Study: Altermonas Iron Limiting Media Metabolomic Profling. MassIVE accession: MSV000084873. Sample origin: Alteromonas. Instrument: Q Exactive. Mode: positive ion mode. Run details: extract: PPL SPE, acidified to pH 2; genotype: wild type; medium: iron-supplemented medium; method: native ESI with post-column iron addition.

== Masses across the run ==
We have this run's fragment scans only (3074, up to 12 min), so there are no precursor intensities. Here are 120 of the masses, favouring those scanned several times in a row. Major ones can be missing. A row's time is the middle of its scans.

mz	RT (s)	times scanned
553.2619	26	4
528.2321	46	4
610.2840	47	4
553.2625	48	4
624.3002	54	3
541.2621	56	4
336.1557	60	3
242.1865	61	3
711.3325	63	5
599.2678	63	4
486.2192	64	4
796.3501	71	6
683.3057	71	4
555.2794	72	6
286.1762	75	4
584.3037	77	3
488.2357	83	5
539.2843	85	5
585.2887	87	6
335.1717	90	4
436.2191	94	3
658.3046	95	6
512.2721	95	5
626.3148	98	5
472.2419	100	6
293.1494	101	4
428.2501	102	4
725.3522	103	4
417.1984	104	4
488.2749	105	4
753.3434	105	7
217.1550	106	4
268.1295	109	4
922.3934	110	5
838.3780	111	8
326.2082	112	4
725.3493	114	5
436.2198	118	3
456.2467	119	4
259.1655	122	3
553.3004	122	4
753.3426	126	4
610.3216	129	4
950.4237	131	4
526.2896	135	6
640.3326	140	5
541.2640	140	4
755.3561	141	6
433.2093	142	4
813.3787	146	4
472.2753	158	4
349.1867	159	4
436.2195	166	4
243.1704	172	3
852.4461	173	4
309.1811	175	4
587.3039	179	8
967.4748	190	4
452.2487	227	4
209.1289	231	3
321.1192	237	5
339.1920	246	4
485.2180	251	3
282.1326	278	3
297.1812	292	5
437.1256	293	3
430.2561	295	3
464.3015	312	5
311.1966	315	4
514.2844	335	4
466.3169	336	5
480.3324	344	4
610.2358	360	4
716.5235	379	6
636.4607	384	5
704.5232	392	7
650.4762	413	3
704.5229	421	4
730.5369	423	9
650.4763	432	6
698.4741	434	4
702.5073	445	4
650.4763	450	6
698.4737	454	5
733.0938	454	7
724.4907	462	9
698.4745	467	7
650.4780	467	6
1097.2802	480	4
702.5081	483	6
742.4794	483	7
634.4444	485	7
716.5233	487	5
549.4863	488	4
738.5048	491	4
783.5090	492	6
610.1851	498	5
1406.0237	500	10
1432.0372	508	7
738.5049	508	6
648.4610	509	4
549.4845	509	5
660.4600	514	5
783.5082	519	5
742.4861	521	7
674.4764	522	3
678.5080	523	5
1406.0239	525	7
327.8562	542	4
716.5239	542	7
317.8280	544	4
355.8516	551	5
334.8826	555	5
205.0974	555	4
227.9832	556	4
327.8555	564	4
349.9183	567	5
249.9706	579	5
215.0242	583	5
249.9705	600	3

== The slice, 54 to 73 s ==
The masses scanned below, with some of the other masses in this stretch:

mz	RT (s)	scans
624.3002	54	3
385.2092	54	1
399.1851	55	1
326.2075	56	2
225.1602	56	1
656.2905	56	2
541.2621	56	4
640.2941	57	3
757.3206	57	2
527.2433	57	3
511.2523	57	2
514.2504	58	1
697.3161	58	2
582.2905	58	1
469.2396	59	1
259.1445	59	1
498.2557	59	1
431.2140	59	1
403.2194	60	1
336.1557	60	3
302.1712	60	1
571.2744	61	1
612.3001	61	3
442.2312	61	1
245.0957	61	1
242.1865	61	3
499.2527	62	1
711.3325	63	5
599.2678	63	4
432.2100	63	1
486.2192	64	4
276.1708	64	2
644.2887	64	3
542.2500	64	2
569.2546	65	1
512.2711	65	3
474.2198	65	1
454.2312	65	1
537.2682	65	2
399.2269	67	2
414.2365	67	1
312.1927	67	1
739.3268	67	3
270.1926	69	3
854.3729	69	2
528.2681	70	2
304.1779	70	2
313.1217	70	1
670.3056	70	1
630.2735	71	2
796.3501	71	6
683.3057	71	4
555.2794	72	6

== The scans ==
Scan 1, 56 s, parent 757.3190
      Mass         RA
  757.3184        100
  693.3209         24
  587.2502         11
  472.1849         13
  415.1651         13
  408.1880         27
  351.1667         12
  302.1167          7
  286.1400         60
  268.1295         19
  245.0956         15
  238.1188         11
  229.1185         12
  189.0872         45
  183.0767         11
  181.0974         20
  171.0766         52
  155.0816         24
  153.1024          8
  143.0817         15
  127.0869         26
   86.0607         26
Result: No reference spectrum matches. No formula scored well. By mass alone: 171.0766 C7H11N2O3+, 155.0816 C7H11N2O2+, 153.1024 C8H13N2O+, 143.0817 C6H11N2O2+, 127.0869 C6H11N2O+, 86.0607 C4H8NO+.

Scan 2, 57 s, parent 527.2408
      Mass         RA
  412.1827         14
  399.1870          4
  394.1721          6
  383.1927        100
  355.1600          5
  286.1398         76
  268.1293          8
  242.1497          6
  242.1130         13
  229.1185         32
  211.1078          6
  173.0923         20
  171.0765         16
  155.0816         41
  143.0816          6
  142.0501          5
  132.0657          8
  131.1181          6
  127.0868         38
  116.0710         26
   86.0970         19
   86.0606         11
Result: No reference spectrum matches. No formula scored well. By mass alone: 173.0923 C7H13N2O3+, 171.0765 C7H11N2O3+, 155.0816 C7H11N2O2+, 143.0816 C6H11N2O2+, 132.0657 C5H10NO3+, 131.1181 C6H15N2O+, 127.0868 C6H11N2O+, 116.0710 C5H10NO2+, 86.0970 C5H12N+, 86.0606 C4H8NO+. Possible markers: 86.0970 (leucine or isoleucine immonium).

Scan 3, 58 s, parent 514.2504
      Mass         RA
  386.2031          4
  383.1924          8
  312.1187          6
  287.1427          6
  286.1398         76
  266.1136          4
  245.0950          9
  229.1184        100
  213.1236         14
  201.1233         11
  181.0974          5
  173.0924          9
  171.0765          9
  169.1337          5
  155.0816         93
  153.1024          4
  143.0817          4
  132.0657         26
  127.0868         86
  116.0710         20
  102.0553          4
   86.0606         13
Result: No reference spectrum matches. Formula candidates: C22H36N5O9+ 0.14. By mass alone: 173.0924 C7H13N2O3+, 171.0765 C7H11N2O3+, 169.1337 C9H17N2O+, 155.0816 C7H11N2O2+, 132.0657 C5H10NO3+, 127.0868 C6H11N2O+, 116.0710 C5H10NO2+, 86.0606 C4H8NO+.

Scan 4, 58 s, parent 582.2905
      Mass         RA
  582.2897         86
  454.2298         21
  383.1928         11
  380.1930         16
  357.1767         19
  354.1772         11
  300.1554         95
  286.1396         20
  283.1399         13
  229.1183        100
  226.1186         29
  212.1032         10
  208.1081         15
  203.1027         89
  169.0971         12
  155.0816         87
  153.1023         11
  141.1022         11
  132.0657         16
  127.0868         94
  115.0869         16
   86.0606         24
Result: Likely formula C25H39N7O9 ([M+H]+, ion C25H40N7O9+). (p = 0.89). Class: Polypeptides. This scan alone may not settle the call.
Annotated peaks: 86.0606 = C4H8NO+ | 115.0869 = C5H11N2O+ | 127.0868 = C6H11N2O+ | 132.0657 = C5H10NO3+ | 141.1022 = C7H13N2O+ | 153.1023 = C8H13N2O+ | 155.0816 = C7H11N2O2+ | 169.0971 = C8H13N2O2+ | 203.1027 = C8H15N2O4+ | 208.1081 = C10H14N3O2+ | 212.1032 = C9H14N3O3+ | 226.1186 = C10H16N3O3+ | 229.1183 = C10H17N2O4+ | 286.1396 = C12H20N3O5+ | 300.1554 = C13H22N3O5+ | 357.1767 = C15H25N4O6+ | 383.1928 = C17H27N4O6+ | 454.2298 = C20H32N5O7+ | 582.2897 = C25H40N7O9+ (precursor)

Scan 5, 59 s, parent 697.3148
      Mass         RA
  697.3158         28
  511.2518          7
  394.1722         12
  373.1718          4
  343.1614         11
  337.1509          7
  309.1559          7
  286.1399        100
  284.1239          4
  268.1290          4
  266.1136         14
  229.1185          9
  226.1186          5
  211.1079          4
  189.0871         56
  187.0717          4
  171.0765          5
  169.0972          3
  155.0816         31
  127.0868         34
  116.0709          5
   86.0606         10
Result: Tentative composition C29H45N8O12+. (p = 0.77).
Annotated peaks: 86.0606 = C4H8NO+ | 116.0709 = C5H10NO2+ | 127.0868 = C6H11N2O+ | 155.0816 = C7H11N2O2+ | 171.0765 = C7H11N2O3+ | 189.0871 = C7H13N2O4+ | 211.1079 = C10H15N2O3+ | 226.1186 = C10H16N3O3+ | 229.1185 = C10H17N2O4+ | 266.1136 = C12H16N3O4+ | 268.1290 = C12H18N3O4+ | 284.1239 = C12H18N3O5+ | 286.1399 = C12H20N3O5+ | 697.3158 = C29H45N8O12+ (precursor)

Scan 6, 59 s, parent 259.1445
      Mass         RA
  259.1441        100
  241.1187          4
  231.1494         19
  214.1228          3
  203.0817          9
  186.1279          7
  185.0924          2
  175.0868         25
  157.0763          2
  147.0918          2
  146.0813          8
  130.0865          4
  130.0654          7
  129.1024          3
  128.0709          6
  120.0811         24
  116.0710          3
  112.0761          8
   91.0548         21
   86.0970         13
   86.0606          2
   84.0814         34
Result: Likely formula C15H18N2O2 ([M+H]+, ion C15H19N2O2+). (p = 0.75). Class: Carboxylic acids and derivatives.
Annotated peaks: 84.0814 = C5H10N+ | 86.0606 = C4H8NO+ | 86.0970 = C5H12N+ | 91.0548 = C7H7+ | 112.0761 = C6H10NO+ | 116.0710 = C5H10NO2+ | 120.0811 = C8H10N+ | 128.0709 = C6H10NO2+ | 129.1024 = C6H13N2O+ | 130.0654 = C9H8N+ | 130.0865 = C6H12NO2+ | 147.0918 = C9H11N2+ | 157.0763 = C10H9N2+ | 175.0868 = C10H11N2O+ loss of C5H8O | 186.1279 = C13H16N+ loss of C2H3NO2 | 203.0817 = C11H11N2O2+ loss of C4H8 | 214.1228 = C14H16NO+ loss of CH3NO | 231.1494 = C14H19N2O+ loss of CO | 259.1441 = C15H19N2O2+ (precursor)

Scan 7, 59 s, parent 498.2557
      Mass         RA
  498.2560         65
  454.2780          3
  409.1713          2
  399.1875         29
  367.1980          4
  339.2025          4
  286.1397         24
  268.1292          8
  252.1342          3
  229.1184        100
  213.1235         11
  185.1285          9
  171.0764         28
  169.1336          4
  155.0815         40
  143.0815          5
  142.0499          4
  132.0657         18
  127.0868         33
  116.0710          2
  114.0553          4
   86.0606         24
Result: Likely formula C22H35N5O8 ([M+H]+, ion C22H36N5O8+). (p = 0.99). Class: Carboxylic acids and derivatives.
Annotated peaks: 86.0606 = C4H8NO+ | 114.0553 = C5H8NO2+ | 127.0868 = C6H11N2O+ | 132.0657 = C5H10NO3+ | 143.0815 = C6H11N2O2+ | 155.0815 = C7H11N2O2+ | 171.0764 = C7H11N2O3+ | 185.1285 = C9H17N2O2+ | 213.1235 = C10H17N2O3+ | 229.1184 = C10H17N2O4+ | 268.1292 = C12H18N3O4+ | 286.1397 = C12H20N3O5+ | 399.1875 = C17H27N4O7+ loss of C5H9NO | 498.2560 = C22H36N5O8+ (precursor)

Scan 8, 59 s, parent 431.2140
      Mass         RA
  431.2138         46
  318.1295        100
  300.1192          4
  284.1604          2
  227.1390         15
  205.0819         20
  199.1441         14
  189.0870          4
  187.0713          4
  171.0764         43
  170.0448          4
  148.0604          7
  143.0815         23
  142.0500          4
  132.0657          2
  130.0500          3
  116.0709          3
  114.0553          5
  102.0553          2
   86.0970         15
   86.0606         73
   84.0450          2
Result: Likely formula C18H30N4O8 ([M+H]+, ion C18H31N4O8+). (p = 1.00). Class: Carboxylic acids and derivatives.
Annotated peaks: 86.0606 = C4H8NO+ | 86.0970 = C5H12N+ | 114.0553 = C5H8NO2+ | 142.0500 = C6H8NO3+ | 143.0815 = C6H11N2O2+ | 148.0604 = C5H10NO4+ | 171.0764 = C7H11N2O3+ | 199.1441 = C10H19N2O2+ | 205.0819 = C7H13N2O5+ | 227.1390 = C11H19N2O3+ | 300.1192 = C12H18N3O6+ | 318.1295 = C12H20N3O7+ | 431.2138 = C18H31N4O8+ (precursor)
Chance of each structure for C18H30N4O8 [M+H]+: CCC(C)C(N)C(=O)N1CC(O)CC1C(=O)NCC(=O)NC(CCC(=O)O)C(=O)O (in silico), p=15% | CC(C)CC(N)C(=O)N1CC(O)CC1C(=O)NCC(=O)NC(CCC(=O)O)C(=O)O (in silico), p=4% | something else, p=81%

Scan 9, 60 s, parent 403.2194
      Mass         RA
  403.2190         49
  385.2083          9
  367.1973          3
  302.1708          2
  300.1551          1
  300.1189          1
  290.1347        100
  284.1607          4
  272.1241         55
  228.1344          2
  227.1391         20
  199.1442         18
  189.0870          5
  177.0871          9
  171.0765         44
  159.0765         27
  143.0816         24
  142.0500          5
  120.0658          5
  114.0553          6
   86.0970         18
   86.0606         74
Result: Likely formula C17H30N4O7 ([M+H]+, ion C17H31N4O7+). (p = 1.00). Class: Carboxylic acids and derivatives.
Annotated peaks: 86.0606 = C4H8NO+ | 86.0970 = C5H12N+ | 114.0553 = C5H8NO2+ | 120.0658 = C4H10NO3+ | 142.0500 = C6H8NO3+ | 143.0816 = C6H11N2O2+ | 159.0765 = C6H11N2O3+ | 171.0765 = C7H11N2O3+ | 177.0871 = C6H13N2O4+ | 189.0870 = C7H13N2O4+ | 199.1442 = C10H19N2O2+ | 227.1391 = C11H19N2O3+ | 272.1241 = C11H18N3O5+ | 290.1347 = C11H20N3O6+ | 385.2083 = C17H29N4O6+ loss of H2O | 403.2190 = C17H31N4O7+ (precursor)

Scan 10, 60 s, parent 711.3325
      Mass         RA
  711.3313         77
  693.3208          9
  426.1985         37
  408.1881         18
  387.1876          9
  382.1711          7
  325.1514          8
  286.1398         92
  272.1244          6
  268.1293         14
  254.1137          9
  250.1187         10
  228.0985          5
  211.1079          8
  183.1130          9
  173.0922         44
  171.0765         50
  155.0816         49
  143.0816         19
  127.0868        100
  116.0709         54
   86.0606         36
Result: Tentative composition C30H47N8O12+. (p = 0.51).
Annotated peaks: 86.0606 = C4H8NO+ | 116.0709 = C5H10NO2+ | 127.0868 = C6H11N2O+ | 143.0816 = C6H11N2O2+ | 155.0816 = C7H11N2O2+ | 171.0765 = C7H11N2O3+ | 173.0922 = C7H13N2O3+ | 183.1130 = C9H15N2O2+ | 211.1079 = C10H15N2O3+ | 250.1187 = C12H16N3O3+ | 254.1137 = C11H16N3O4+ | 268.1293 = C12H18N3O4+ | 272.1244 = C11H18N3O5+ | 286.1398 = C12H20N3O5+ | 693.3208 = C30H45N8O11+ loss of H2O | 711.3313 = C30H47N8O12+ (precursor)
Chance of each structure for C30H46N8O12 [M+H]+: CC(O)C(NC(=O)CNC(=O)C1CC(O)CN1C(=O)C1CCCN1C(=O)CN)C(=O)N1CC(O)CC1C(=O)NCC(=O)N1CCCC1C(=O)O (in silico), p=10% | something else, p=90%

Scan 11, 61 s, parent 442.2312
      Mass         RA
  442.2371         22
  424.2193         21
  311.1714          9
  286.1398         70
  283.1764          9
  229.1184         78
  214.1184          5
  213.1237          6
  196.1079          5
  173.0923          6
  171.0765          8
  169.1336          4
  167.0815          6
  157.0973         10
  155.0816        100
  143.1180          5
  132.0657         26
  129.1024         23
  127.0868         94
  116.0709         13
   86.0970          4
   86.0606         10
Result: Likely formula C19H31N5O7 ([M+H]+, ion C19H32N5O7+). (p = 0.97).
Annotated peaks: 86.0606 = C4H8NO+ | 86.0970 = C5H12N+ | 116.0709 = C5H10NO2+ | 127.0868 = C6H11N2O+ | 129.1024 = C6H13N2O+ | 132.0657 = C5H10NO3+ | 143.1180 = C7H15N2O+ | 155.0816 = C7H11N2O2+ | 157.0973 = C7H13N2O2+ | 167.0815 = C8H11N2O2+ | 169.1336 = C9H17N2O+ | 171.0765 = C7H11N2O3+ | 173.0923 = C7H13N2O3+ | 196.1079 = C9H14N3O2+ | 213.1237 = C10H17N2O3+ | 214.1184 = C9H16N3O3+ | 229.1184 = C10H17N2O4+ | 286.1398 = C12H20N3O5+ | 311.1714 = C14H23N4O4+ | 424.2193 = C19H30N5O6+ loss of H2O

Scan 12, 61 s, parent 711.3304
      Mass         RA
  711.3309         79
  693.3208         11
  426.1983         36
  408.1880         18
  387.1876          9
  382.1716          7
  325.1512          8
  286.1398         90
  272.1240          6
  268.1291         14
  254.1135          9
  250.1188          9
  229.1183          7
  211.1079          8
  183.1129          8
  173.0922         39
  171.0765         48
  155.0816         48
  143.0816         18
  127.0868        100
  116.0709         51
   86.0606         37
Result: Tentative composition C30H47N8O12+. (p = 0.51).
Annotated peaks: 86.0606 = C4H8NO+ | 116.0709 = C5H10NO2+ | 127.0868 = C6H11N2O+ | 143.0816 = C6H11N2O2+ | 155.0816 = C7H11N2O2+ | 171.0765 = C7H11N2O3+ | 173.0922 = C7H13N2O3+ | 183.1129 = C9H15N2O2+ | 211.1079 = C10H15N2O3+ | 229.1183 = C10H17N2O4+ | 250.1188 = C12H16N3O3+ | 254.1135 = C11H16N3O4+ | 268.1291 = C12H18N3O4+ | 272.1240 = C11H18N3O5+ | 286.1398 = C12H20N3O5+ | 693.3208 = C30H45N8O11+ loss of H2O | 711.3309 = C30H47N8O12+ (precursor)
Chance of each structure for C30H46N8O12 [M+H]+: CC(O)C(NC(=O)CNC(=O)C1CC(O)CN1C(=O)C1CCCN1C(=O)CN)C(=O)N1CC(O)CC1C(=O)NCC(=O)N1CCCC1C(=O)O (in silico), p=10% | something else, p=90%

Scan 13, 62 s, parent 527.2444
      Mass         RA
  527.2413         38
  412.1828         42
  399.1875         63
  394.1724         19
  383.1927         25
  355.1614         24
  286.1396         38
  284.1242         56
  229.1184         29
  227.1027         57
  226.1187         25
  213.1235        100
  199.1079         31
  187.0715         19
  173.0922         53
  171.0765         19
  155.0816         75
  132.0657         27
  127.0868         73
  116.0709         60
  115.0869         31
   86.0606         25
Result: Tentative composition C22H35N6O9+. This scan alone may not settle the call. (p = 0.56).
Annotated peaks: 86.0606 = C4H8NO+ | 115.0869 = C5H11N2O+ | 116.0709 = C5H10NO2+ | 127.0868 = C6H11N2O+ | 132.0657 = C5H10NO3+ | 155.0816 = C7H11N2O2+ | 171.0765 = C7H11N2O3+ | 173.0922 = C7H13N2O3+ | 187.0715 = C7H11N2O4+ | 199.1079 = C9H15N2O3+ | 213.1235 = C10H17N2O3+ | 226.1187 = C10H16N3O3+ | 227.1027 = C10H15N2O4+ | 229.1184 = C10H17N2O4+ | 284.1242 = C12H18N3O5+ | 286.1396 = C12H20N3O5+ | 355.1614 = C15H23N4O6+ | 383.1927 = C17H27N4O6+ | 394.1724 = C17H24N5O6+ | 399.1875 = C17H27N4O7+ | 412.1828 = C17H26N5O7+ | 527.2413 = C22H35N6O9+ (precursor)

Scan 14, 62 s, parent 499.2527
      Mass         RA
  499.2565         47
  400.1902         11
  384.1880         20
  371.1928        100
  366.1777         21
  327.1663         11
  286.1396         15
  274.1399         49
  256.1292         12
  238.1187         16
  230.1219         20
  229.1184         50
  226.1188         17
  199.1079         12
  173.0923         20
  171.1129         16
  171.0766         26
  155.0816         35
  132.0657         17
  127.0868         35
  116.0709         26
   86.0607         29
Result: Likely formula C21H34N6O8 ([M+H]+, ion C21H35N6O8+). (p = 0.84). Class: Polypeptides. This scan alone may not settle the call.
Annotated peaks: 86.0607 = C4H8NO+ | 116.0709 = C5H10NO2+ | 127.0868 = C6H11N2O+ | 132.0657 = C5H10NO3+ | 155.0816 = C7H11N2O2+ | 171.0766 = C7H11N2O3+ | 171.1129 = C8H15N2O2+ | 173.0923 = C7H13N2O3+ | 199.1079 = C9H15N2O3+ | 226.1188 = C10H16N3O3+ | 229.1184 = C10H17N2O4+ | 238.1187 = C11H16N3O3+ | 256.1292 = C11H18N3O4+ | 274.1399 = C11H20N3O5+ | 286.1396 = C12H20N3O5+ | 327.1663 = C14H23N4O5+ | 366.1777 = C16H24N5O5+ | 371.1928 = C16H27N4O6+ | 384.1880 = C16H26N5O6+ | 499.2565 = C21H35N6O8+ (precursor)

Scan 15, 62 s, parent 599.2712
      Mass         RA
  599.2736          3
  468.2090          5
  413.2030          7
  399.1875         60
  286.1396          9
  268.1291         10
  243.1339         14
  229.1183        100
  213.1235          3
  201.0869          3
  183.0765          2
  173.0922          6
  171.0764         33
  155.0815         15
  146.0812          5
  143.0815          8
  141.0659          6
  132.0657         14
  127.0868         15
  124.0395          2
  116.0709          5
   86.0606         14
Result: Likely formula C25H38N6O11 ([M+H]+, ion C25H39N6O11+). (p = 0.81).
Annotated peaks: 86.0606 = C4H8NO+ | 116.0709 = C5H10NO2+ | 127.0868 = C6H11N2O+ | 132.0657 = C5H10NO3+ | 141.0659 = C6H9N2O2+ | 143.0815 = C6H11N2O2+ | 146.0812 = C6H12NO3+ | 155.0815 = C7H11N2O2+ | 171.0764 = C7H11N2O3+ | 173.0922 = C7H13N2O3+ | 229.1183 = C10H17N2O4+ | 243.1339 = C11H19N2O4+ | 268.1291 = C12H18N3O4+ | 286.1396 = C12H20N3O5+ | 468.2090 = C20H30N5O8+ | 599.2736 = C25H39N6O11+ (precursor)

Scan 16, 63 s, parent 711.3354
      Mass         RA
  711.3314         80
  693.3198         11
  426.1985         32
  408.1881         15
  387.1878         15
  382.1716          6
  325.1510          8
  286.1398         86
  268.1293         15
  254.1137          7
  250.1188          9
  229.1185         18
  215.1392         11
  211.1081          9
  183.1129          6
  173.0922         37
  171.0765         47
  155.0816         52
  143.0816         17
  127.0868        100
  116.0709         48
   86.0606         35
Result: Tentative composition C30H47N8O12+. (p = 0.51).
Annotated peaks: 86.0606 = C4H8NO+ | 116.0709 = C5H10NO2+ | 127.0868 = C6H11N2O+ | 143.0816 = C6H11N2O2+ | 155.0816 = C7H11N2O2+ | 171.0765 = C7H11N2O3+ | 173.0922 = C7H13N2O3+ | 183.1129 = C9H15N2O2+ | 211.1081 = C10H15N2O3+ | 215.1392 = C10H19N2O3+ | 229.1185 = C10H17N2O4+ | 250.1188 = C12H16N3O3+ | 254.1137 = C11H16N3O4+ | 268.1293 = C12H18N3O4+ | 286.1398 = C12H20N3O5+ | 693.3198 = C30H45N8O11+ loss of H2O | 711.3314 = C30H47N8O12+ (precursor)
Chance of each structure for C30H46N8O12 [M+H]+: CC(O)C(NC(=O)CNC(=O)C1CC(O)CN1C(=O)C1CCCN1C(=O)CN)C(=O)N1CC(O)CC1C(=O)NCC(=O)N1CCCC1C(=O)O (in silico), p=10% | something else, p=90%

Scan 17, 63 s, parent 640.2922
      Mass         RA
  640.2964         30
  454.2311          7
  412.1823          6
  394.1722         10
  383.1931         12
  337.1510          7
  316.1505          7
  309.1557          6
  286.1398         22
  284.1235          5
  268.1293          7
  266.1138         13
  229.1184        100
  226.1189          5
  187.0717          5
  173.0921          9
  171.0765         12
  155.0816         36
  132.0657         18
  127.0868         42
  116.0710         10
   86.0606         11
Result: Likely formula C27H41N7O11 ([M+H]+, ion C27H42N7O11+). (p = 0.86).
Annotated peaks: 86.0606 = C4H8NO+ | 116.0710 = C5H10NO2+ | 127.0868 = C6H11N2O+ | 132.0657 = C5H10NO3+ | 155.0816 = C7H11N2O2+ | 171.0765 = C7H11N2O3+ | 173.0921 = C7H13N2O3+ | 187.0717 = C7H11N2O4+ | 226.1189 = C10H16N3O3+ | 229.1184 = C10H17N2O4+ | 266.1138 = C12H16N3O4+ | 268.1293 = C12H18N3O4+ | 284.1235 = C12H18N3O5+ | 286.1398 = C12H20N3O5+ | 454.2311 = C20H32N5O7+ | 640.2964 = C27H42N7O11+ (precursor)

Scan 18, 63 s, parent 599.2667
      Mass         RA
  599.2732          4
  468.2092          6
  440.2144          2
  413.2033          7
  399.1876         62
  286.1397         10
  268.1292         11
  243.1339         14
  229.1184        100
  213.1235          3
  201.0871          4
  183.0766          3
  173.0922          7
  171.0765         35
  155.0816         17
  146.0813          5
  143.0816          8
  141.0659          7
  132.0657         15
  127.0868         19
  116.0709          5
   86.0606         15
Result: Likely formula C25H38N6O11 ([M+H]+, ion C25H39N6O11+). (p = 0.81).
Annotated peaks: 86.0606 = C4H8NO+ | 116.0709 = C5H10NO2+ | 127.0868 = C6H11N2O+ | 132.0657 = C5H10NO3+ | 141.0659 = C6H9N2O2+ | 143.0816 = C6H11N2O2+ | 146.0813 = C6H12NO3+ | 155.0816 = C7H11N2O2+ | 171.0765 = C7H11N2O3+ | 173.0922 = C7H13N2O3+ | 229.1184 = C10H17N2O4+ | 243.1339 = C11H19N2O4+ | 268.1292 = C12H18N3O4+ | 286.1397 = C12H20N3O5+ | 468.2092 = C20H30N5O8+ | 599.2732 = C25H39N6O11+ (precursor)

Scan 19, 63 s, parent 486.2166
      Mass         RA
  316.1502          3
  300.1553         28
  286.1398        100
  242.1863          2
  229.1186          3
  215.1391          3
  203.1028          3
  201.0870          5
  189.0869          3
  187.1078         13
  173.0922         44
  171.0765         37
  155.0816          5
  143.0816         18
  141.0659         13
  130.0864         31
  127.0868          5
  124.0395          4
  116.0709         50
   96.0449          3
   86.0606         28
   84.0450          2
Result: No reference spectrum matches. No formula scored well. By mass alone: 173.0922 C7H13N2O3+, 171.0765 C7H11N2O3+, 143.0816 C6H11N2O2+, 141.0659 C6H9N2O2+, 130.0864 C6H12NO2+, 127.0868 C6H11N2O+, 116.0709 C5H10NO2+, 86.0606 C4H8NO+.

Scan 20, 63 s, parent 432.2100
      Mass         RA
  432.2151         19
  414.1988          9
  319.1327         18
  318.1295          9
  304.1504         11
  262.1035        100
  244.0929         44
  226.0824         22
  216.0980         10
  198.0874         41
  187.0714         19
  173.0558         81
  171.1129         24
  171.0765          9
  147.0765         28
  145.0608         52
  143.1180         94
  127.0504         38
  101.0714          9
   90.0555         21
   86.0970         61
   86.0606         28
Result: Likely formula C17H29N5O8 ([M+H]+, ion C17H30N5O8+). (p = 0.91).
Annotated peaks: 86.0606 = C4H8NO+ | 86.0970 = C5H12N+ | 90.0555 = C3H8NO2+ | 101.0714 = C4H9N2O+ | 127.0504 = C5H7N2O2+ | 143.1180 = C7H15N2O+ | 145.0608 = C5H9N2O3+ | 147.0765 = C5H11N2O3+ | 171.0765 = C7H11N2O3+ | 171.1129 = C8H15N2O2+ | 173.0558 = C6H9N2O4+ | 187.0714 = C7H11N2O4+ | 198.0874 = C8H12N3O3+ | 216.0980 = C8H14N3O4+ | 226.0824 = C9H12N3O4+ | 244.0929 = C9H14N3O5+ | 262.1035 = C9H16N3O6+ | 304.1504 = C12H22N3O6+ | 318.1295 = C12H20N3O7+ | 414.1988 = C17H28N5O7+ loss of H2O

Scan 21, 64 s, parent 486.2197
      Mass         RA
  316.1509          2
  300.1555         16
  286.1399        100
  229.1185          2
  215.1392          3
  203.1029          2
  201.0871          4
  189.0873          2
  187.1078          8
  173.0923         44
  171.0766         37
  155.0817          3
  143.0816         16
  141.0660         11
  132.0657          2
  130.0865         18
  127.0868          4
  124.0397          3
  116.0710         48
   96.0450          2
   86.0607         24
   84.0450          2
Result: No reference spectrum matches. Formula candidates: C20H32N5O9+ 0.14. By mass alone: 173.0923 C7H13N2O3+, 171.0766 C7H11N2O3+, 143.0816 C6H11N2O2+, 141.0660 C6H9N2O2+, 130.0865 C6H12NO2+, 116.0710 C5H10NO2+, 86.0607 C4H8NO+.

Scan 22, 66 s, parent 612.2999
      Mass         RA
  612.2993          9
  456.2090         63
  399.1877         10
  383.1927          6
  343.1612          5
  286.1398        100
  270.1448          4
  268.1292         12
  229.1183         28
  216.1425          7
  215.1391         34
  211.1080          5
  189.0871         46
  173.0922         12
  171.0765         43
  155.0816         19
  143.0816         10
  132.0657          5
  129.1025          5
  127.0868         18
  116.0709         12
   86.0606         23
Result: Tentative composition C26H42N7O10+. This scan alone may not settle the call. (p = 0.77).
Annotated peaks: 86.0606 = C4H8NO+ | 116.0709 = C5H10NO2+ | 127.0868 = C6H11N2O+ | 129.1025 = C6H13N2O+ | 132.0657 = C5H10NO3+ | 143.0816 = C6H11N2O2+ | 155.0816 = C7H11N2O2+ | 171.0765 = C7H11N2O3+ | 173.0922 = C7H13N2O3+ | 189.0871 = C7H13N2O4+ | 211.1080 = C10H15N2O3+ | 215.1391 = C10H19N2O3+ | 229.1183 = C10H17N2O4+ | 268.1292 = C12H18N3O4+ | 286.1398 = C12H20N3O5+ | 399.1877 = C17H27N4O7+ | 456.2090 = C19H30N5O8+ | 612.2993 = C26H42N7O10+ (precursor)

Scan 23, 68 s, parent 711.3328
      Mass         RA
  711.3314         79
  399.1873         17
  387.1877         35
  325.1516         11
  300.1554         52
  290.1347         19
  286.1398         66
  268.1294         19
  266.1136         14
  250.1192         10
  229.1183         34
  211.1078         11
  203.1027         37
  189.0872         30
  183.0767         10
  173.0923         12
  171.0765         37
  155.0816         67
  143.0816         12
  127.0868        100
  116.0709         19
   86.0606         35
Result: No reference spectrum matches. Formula candidates: C32H52N2NaO14+ 0.10. By mass alone: 173.0923 C7H13N2O3+, 171.0765 C7H11N2O3+, 155.0816 C7H11N2O2+, 143.0816 C6H11N2O2+, 127.0868 C6H11N2O+, 116.0709 C5H10NO2+, 86.0606 C4H8NO+.

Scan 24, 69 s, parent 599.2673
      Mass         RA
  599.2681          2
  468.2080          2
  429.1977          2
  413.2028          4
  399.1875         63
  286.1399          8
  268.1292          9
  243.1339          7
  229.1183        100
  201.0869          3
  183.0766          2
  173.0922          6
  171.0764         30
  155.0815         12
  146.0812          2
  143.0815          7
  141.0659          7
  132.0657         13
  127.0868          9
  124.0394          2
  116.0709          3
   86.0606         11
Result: Likely formula C25H38N6O11 ([M+H]+, ion C25H39N6O11+). (p = 0.81).
Annotated peaks: 86.0606 = C4H8NO+ | 127.0868 = C6H11N2O+ | 132.0657 = C5H10NO3+ | 141.0659 = C6H9N2O2+ | 143.0815 = C6H11N2O2+ | 155.0815 = C7H11N2O2+ | 171.0764 = C7H11N2O3+ | 173.0922 = C7H13N2O3+ | 229.1183 = C10H17N2O4+ | 243.1339 = C11H19N2O4+ | 268.1292 = C12H18N3O4+ | 286.1399 = C12H20N3O5+ | 599.2681 = C25H39N6O11+ (precursor)

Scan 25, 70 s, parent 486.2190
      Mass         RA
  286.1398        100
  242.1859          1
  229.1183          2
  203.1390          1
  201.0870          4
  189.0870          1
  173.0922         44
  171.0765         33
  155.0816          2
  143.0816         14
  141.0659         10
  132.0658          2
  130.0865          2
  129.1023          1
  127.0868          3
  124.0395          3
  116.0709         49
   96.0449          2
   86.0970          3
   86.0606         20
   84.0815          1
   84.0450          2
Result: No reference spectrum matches. No formula scored well. By mass alone: 173.0922 C7H13N2O3+, 171.0765 C7H11N2O3+, 143.0816 C6H11N2O2+, 141.0659 C6H9N2O2+, 116.0709 C5H10NO2+, 86.0606 C4H8NO+.

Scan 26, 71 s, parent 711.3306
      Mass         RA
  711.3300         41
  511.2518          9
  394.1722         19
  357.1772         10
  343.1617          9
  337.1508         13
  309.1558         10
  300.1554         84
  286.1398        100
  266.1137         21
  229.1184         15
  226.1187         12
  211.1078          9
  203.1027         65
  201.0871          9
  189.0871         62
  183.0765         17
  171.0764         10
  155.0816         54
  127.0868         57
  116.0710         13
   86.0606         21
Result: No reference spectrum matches. Formula candidates: C29H51N4O16+ 0.14. By mass alone: 171.0764 C7H11N2O3+, 155.0816 C7H11N2O2+, 127.0868 C6H11N2O+, 116.0710 C5H10NO2+, 86.0606 C4H8NO+.

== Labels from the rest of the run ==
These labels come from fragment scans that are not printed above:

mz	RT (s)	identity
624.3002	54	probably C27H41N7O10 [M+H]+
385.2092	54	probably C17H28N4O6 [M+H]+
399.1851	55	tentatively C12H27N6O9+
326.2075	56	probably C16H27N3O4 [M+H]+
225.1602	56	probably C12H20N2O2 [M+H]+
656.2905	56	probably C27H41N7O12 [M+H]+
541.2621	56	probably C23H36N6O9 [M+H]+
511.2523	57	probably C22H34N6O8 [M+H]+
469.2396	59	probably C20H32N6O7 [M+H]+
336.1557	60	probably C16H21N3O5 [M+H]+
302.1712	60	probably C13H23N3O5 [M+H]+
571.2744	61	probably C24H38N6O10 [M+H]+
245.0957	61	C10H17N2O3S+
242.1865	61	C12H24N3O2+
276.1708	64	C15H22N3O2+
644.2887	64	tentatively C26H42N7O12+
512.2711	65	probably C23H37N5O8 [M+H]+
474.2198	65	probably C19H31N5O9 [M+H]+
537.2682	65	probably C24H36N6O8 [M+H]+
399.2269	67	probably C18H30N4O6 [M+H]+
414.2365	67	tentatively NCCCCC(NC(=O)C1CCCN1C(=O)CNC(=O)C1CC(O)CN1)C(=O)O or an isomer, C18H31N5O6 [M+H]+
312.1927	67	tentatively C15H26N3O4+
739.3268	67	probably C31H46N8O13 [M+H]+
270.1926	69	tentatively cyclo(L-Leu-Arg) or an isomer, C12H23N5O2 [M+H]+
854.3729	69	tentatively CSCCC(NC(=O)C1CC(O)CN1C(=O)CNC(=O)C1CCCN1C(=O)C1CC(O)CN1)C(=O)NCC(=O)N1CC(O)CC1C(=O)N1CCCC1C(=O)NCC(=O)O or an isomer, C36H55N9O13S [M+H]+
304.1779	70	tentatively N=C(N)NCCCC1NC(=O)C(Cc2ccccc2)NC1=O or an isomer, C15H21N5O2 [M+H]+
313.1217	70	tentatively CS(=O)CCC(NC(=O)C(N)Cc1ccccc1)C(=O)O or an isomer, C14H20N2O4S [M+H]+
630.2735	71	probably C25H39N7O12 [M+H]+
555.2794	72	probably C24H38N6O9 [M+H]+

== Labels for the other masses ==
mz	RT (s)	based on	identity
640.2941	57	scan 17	probably C27H41N7O11 [M+H]+
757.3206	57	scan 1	unassigned
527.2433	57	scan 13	tentatively C22H35N6O9+
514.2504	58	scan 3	unassigned
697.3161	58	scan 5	tentatively C29H45N8O12+
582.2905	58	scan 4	probably C25H39N7O9 [M+H]+
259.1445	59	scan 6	probably C15H18N2O2 [M+H]+
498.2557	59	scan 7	probably C22H35N5O8 [M+H]+
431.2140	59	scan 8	probably C18H30N4O8 [M+H]+
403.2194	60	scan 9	probably C17H30N4O7 [M+H]+
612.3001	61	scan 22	tentatively C26H42N7O10+
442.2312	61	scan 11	probably C19H31N5O7 [M+H]+
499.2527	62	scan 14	probably C21H34N6O8 [M+H]+
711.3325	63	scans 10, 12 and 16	tentatively C30H47N8O12+
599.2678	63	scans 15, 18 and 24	probably C25H38N6O11 [M+H]+
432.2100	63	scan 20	probably C17H29N5O8 [M+H]+
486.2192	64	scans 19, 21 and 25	unassigned
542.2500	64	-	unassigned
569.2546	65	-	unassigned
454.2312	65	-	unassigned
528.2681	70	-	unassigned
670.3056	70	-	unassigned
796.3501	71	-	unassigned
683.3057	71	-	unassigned